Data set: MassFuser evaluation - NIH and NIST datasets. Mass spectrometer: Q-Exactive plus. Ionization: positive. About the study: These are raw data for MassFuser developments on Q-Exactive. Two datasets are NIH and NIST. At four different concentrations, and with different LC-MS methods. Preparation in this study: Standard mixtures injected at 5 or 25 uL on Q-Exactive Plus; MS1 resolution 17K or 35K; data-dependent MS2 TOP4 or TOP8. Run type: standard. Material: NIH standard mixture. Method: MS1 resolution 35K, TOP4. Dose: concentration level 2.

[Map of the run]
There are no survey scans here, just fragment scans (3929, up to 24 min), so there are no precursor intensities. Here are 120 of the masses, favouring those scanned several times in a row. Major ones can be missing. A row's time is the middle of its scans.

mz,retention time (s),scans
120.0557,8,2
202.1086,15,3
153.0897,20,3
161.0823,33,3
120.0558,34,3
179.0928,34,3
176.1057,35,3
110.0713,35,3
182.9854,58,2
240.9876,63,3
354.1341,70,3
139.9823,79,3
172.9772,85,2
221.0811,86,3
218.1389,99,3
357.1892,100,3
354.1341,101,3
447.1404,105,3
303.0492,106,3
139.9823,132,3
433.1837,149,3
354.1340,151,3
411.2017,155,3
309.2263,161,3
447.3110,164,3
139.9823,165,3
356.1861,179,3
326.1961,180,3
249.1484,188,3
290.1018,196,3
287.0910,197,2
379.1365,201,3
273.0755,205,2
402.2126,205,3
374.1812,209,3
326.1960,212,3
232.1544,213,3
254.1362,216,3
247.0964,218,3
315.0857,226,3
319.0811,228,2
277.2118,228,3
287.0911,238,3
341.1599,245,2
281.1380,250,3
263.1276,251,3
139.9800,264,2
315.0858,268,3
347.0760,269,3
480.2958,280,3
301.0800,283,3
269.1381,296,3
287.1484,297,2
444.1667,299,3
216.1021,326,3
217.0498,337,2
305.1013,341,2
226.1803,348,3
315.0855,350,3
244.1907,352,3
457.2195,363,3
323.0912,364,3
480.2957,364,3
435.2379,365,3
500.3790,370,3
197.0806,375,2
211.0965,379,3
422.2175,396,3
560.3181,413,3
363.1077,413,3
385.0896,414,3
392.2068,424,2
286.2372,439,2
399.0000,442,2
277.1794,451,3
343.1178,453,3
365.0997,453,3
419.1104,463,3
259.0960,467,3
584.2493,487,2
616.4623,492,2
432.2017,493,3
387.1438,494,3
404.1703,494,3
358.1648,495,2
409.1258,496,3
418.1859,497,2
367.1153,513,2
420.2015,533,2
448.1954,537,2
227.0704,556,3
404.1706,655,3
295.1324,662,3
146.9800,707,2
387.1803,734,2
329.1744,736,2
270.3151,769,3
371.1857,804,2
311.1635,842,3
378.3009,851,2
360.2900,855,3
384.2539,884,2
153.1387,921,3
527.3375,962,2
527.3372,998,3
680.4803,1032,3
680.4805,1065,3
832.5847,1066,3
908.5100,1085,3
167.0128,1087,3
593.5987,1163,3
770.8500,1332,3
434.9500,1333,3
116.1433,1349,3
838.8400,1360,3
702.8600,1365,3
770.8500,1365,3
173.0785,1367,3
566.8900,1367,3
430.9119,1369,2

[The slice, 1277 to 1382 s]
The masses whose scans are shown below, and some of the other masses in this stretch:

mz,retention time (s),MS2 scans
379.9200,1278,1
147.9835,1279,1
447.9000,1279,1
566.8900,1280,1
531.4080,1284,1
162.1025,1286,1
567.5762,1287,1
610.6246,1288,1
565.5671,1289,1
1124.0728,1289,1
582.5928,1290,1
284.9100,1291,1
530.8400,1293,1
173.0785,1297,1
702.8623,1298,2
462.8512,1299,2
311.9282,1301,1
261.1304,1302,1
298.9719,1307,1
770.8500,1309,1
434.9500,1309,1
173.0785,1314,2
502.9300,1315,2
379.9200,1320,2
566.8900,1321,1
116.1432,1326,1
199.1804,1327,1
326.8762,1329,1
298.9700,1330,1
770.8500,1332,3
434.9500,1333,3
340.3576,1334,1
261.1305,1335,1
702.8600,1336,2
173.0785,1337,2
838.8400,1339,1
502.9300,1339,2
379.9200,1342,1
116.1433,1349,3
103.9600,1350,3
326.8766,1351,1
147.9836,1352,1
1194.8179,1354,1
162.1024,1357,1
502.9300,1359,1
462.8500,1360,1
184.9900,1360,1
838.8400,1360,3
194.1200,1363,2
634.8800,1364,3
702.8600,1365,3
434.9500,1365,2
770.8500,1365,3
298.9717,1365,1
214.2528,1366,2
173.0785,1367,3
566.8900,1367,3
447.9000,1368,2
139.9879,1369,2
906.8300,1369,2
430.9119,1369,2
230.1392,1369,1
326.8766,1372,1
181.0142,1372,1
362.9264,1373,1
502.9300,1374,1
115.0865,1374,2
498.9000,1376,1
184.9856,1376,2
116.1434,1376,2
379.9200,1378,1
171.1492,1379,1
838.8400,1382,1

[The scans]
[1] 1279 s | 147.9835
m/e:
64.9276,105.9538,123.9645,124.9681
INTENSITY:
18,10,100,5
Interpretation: Likely inorganic or metal-containing ion.

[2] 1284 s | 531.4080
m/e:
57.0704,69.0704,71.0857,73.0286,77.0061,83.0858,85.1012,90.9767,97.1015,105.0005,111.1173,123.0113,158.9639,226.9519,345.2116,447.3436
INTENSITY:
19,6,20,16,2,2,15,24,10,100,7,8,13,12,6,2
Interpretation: [M+H]+ of C30H58O5S; probably CCCCCCCCCCCCOC(=O)CCSCCC(=O)OCCCCCCC(O)CCCCC or a near isomer.
Peaks:
m/z 57.0704 C4H9+
m/z 69.0704 C5H9+
m/z 71.0857 C5H11+
m/z 73.0286 C3H5O2+
m/z 85.1012 C6H13+
m/z 97.1015 C7H13+
m/z 105.0005 C3H5O2S+
m/z 111.1173 C8H15+
m/z 123.0113 C3H7O3S+

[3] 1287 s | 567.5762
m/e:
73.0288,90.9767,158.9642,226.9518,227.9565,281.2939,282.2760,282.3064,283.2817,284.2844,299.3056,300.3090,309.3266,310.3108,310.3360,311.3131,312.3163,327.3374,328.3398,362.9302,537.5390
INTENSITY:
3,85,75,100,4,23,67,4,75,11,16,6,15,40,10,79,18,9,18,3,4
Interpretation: Ion formula probably C36H73N2O2+. The selected precursor is its M+2 isotope peak.

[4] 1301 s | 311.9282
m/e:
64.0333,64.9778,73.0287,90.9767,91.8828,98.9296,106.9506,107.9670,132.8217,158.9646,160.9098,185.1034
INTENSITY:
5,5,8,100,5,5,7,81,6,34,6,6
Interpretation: Likely inorganic or metal-containing ion.

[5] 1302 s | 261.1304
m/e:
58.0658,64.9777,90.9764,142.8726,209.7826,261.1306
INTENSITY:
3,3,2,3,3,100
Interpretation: Ion formula probably C10H22NaO6+. This ion alone may not settle the call.

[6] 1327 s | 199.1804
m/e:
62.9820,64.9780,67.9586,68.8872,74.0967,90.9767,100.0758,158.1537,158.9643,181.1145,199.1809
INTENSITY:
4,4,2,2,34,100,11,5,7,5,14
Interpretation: Ion formula probably C11H23N2O+. Much of the strong signal is not assigned to this ion.

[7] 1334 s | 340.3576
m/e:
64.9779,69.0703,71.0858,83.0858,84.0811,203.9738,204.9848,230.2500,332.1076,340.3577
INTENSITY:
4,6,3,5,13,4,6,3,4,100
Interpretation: Ion formula probably C22H46NO+.
Peaks:
m/z 69.0703 C5H9+
m/z 71.0858 C5H11+
m/z 83.0858 C6H11+
m/z 84.0811 C5H10N+
m/z 340.3577 precursor
Ranked candidates for C22H45NO [M+H]+:
Docosanamide, CCCCCCCCCCCCCCCCCCCCCC(N)=O 42%
not listed 58%

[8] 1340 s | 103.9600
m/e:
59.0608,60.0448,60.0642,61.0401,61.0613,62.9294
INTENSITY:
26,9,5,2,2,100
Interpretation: Likely inorganic or metal-containing ion.

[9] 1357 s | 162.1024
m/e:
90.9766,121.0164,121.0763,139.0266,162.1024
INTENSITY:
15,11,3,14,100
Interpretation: Ion formula probably C9H12N3+. This ion alone may not settle the call.

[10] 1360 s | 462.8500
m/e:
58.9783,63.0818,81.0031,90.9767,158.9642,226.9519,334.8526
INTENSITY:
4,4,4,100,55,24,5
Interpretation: Reads as salt cluster ion (C4H8O10Cl2Na6K+).

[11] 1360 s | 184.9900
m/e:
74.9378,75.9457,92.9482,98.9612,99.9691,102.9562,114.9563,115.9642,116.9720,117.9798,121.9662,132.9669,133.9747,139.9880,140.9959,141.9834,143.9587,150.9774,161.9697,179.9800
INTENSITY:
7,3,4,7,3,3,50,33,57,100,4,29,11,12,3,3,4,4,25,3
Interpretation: Likely inorganic or metal-containing ion.

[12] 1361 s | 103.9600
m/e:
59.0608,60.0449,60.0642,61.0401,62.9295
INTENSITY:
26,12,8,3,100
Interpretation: Likely inorganic or metal-containing ion. This scan alone may not settle the call.

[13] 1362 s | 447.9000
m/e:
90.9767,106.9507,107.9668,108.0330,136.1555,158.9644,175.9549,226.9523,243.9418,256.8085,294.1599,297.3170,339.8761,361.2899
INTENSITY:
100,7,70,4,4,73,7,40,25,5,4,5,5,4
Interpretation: Likely inorganic or metal-containing ion.

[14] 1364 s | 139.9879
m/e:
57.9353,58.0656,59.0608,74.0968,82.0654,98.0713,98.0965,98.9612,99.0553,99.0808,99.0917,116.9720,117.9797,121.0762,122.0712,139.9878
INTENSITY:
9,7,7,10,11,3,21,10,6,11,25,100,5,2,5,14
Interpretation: Reads as nickel adduct ion (NiC4H6N2+).

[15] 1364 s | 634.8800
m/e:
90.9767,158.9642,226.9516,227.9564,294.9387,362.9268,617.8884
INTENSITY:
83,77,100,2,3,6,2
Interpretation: Likely salt cluster ion.

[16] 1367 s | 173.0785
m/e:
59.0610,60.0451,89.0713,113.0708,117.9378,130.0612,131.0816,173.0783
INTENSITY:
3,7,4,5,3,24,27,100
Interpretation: By mass alone: 131.0816 C5H11N2O2+, 113.0708 C5H9N2O+. Formula: undetermined. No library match.

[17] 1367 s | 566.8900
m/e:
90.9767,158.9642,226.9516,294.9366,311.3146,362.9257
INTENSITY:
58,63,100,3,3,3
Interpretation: Likely salt cluster ion.

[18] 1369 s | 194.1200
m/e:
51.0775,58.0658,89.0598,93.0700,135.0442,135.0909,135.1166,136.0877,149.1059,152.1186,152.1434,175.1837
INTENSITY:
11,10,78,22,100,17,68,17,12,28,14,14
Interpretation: By mass alone: 89.0598 C4H9O2+, 58.0658 C3H8N+. Often a marker: 89.0598 (polyethylene glycol unit); isomers are possible. Formula: undetermined. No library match.

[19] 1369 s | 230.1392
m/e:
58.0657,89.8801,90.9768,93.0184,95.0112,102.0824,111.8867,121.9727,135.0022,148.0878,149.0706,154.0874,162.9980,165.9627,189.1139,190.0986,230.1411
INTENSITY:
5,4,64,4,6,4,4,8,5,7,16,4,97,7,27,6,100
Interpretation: Ion formula probably C12H16N5+. The call may need more than this one scan.

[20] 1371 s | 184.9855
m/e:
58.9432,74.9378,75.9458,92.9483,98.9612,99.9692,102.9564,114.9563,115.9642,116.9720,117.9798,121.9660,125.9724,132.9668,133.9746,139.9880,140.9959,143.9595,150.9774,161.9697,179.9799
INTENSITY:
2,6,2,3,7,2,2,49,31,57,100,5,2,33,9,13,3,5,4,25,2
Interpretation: Likely inorganic or metal-containing ion.

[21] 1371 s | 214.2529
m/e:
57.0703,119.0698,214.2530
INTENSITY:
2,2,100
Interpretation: Ion formula C14H32N+; adduct and structure open. This scan alone may not settle the call.
Peaks:
m/z 57.0703 C4H9+
m/z 214.2530 precursor

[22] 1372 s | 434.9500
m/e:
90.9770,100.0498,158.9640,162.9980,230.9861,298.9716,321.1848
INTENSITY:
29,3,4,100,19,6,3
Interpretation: Likely inorganic or metal-containing ion.

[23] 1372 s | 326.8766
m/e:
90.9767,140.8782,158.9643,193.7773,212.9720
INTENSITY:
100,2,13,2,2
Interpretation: Reads as salt cluster ion (C2H6O6Cl2Na4K+).

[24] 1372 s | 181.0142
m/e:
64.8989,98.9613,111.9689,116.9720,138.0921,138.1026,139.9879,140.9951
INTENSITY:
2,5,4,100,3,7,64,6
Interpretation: Likely inorganic or metal-containing ion.

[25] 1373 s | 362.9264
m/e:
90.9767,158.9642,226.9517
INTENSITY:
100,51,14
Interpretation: Likely salt cluster ion.

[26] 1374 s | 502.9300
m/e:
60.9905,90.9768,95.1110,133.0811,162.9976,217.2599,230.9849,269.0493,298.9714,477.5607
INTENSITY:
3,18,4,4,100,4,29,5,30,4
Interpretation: Likely inorganic or metal-containing ion.

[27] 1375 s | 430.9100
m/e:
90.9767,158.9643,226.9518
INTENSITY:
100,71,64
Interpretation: Likely salt cluster ion.

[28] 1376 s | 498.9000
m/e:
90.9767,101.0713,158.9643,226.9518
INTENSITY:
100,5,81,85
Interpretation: Likely salt cluster ion.

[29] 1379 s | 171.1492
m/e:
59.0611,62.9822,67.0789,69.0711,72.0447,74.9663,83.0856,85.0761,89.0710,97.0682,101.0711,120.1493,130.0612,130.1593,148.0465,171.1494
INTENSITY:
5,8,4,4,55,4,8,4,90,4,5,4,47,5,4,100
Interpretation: Tentatively 3-Cyclohexyl-1,1-dimethylurea, CN(C)C(=O)NC1CCCCC1 (C9H18N2O, [M+H]+).
Peaks:
m/z 59.0611 C2H7N2+
m/z 72.0447 C3H6NO+ (loss of C6H13N)
m/z 83.0856 C6H11+ (loss of C3H8N2O)
m/z 85.0761 C4H9N2+ (loss of C5H10O)
m/z 89.0710 C3H9N2O+ (loss of C6H10)
m/z 101.0711 C4H9N2O+ (loss of C5H10)
m/z 171.1494 precursor
Ranked candidates for C9H18N2O [M+H]+:
3-Cyclohexyl-1,1-dimethylurea, CN(C)C(=O)NC1CCCCC1 51%
not listed 49%

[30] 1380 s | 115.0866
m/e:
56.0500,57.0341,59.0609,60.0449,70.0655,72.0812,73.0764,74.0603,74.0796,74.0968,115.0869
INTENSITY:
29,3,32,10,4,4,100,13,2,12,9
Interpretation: C5H11N2O+; most likely C5H10N2O as [M+H]+. No structure assigned.
Peaks:
m/z 56.0500 C3H6N+ (loss of C2H5NO)
m/z 59.0609 C2H7N2+ (loss of C3H4O)
m/z 60.0449 C2H6NO+ (loss of C3H5N)
m/z 73.0764 C3H9N2+ (loss of C2H2O)
m/z 74.0603 C3H8NO+ (loss of C2H3N)
m/z 115.0869 precursor
Ranked candidates for C5H10N2O [M+H]+:
N-(1-aminopropylidene)acetamide, CCC(N)=NC(C)=O 12%
N-ethanimidoyl-N-methylacetamide, CC(=N)N(C)C(C)=O 5%
not listed 83%

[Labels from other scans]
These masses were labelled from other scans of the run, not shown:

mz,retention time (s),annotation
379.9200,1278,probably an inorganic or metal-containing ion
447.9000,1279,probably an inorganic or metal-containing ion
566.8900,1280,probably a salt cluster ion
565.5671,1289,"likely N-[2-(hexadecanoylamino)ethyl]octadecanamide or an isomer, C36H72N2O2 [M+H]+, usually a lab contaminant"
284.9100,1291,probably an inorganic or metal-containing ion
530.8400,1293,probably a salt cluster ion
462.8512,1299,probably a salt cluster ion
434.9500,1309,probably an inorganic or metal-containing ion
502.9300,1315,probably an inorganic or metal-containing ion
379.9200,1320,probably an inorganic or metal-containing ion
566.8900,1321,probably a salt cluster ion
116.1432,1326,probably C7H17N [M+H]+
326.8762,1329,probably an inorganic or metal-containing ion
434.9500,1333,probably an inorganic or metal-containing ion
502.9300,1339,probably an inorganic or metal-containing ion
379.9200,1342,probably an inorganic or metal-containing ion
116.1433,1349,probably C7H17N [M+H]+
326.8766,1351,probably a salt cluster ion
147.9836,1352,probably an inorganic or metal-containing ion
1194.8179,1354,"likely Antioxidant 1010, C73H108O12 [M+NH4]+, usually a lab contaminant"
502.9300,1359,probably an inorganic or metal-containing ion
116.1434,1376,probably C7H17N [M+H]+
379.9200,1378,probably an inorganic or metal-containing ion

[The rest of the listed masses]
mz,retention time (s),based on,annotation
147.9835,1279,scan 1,probably an inorganic or metal-containing ion
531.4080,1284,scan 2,"likely CCCCCCCCCCCCOC(=O)CCSCCC(=O)OCCCCCCC(O)CCCCC or an isomer, C30H58O5S [M+H]+, usually a lab contaminant"
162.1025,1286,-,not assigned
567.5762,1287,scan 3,perhaps an isotope peak of C36H73N2O2+
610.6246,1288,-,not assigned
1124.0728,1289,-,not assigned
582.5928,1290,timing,"probably [M+NH4]+ of the molecule that gives 565.5671 (likely N-[2-(hexadecanoylamino)ethyl]octadecanamide or an isomer), usually a lab contaminant"
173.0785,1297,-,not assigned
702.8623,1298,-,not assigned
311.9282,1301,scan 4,probably an inorganic or metal-containing ion
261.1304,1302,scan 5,tentatively C10H22NaO6+
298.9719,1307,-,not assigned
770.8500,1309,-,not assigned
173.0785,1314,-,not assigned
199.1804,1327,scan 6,tentatively C11H23N2O+ (the spectrum may be mixed)
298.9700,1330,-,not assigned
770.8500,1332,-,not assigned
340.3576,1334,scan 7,tentatively C22H46NO+
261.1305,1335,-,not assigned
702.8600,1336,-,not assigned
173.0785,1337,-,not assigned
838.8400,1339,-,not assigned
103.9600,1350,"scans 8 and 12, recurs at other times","probably an inorganic or metal-containing ion (perhaps background, or a peak's tail)"
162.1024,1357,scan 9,tentatively C9H12N3+
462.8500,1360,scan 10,probably a salt cluster ion
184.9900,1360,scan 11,probably an inorganic or metal-containing ion
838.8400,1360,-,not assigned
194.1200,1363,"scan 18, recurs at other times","not assigned (perhaps background, or a peak's tail)"
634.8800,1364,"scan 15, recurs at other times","probably a salt cluster ion (perhaps background, or a peak's tail)"
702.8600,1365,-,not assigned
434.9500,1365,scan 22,probably an inorganic or metal-containing ion
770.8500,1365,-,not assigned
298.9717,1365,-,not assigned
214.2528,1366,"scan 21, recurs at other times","probably C14H32N+ (perhaps background, or a peak's tail)"
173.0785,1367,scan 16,not assigned
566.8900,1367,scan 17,probably a salt cluster ion
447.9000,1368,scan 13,probably an inorganic or metal-containing ion
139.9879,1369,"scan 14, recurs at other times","probably a nickel adduct ion (perhaps background, or a peak's tail)"
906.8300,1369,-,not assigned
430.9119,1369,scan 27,probably a salt cluster ion
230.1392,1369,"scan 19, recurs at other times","tentatively C12H16N5+ (perhaps background, or a peak's tail)"
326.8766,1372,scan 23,probably a salt cluster ion
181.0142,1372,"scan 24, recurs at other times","probably an inorganic or metal-containing ion (perhaps background, or a peak's tail)"
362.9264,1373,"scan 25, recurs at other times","probably a salt cluster ion (perhaps background, or a peak's tail)"
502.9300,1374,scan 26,probably an inorganic or metal-containing ion
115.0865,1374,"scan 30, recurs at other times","probably C5H10N2O [M+H]+ (perhaps background, or a peak's tail)"
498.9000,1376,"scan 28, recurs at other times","probably a salt cluster ion (perhaps background, or a peak's tail)"
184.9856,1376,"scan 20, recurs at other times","probably an inorganic or metal-containing ion (perhaps background, or a peak's tail)"
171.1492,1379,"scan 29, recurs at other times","tentatively 3-Cyclohexyl-1,1-dimethylurea, C9H18N2O [M+H]+ (perhaps background, or a peak's tail)"
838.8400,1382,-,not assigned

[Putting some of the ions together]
- At 1289 s, 2 masses probably come from one molecule, likely N-[2-(hexadecanoylamino)ethyl]octadecanamide or an isomer (C36H72N2O2), usually a lab contaminant: 565.5671 [M+H]+ and 582.5928 [M+NH4]+.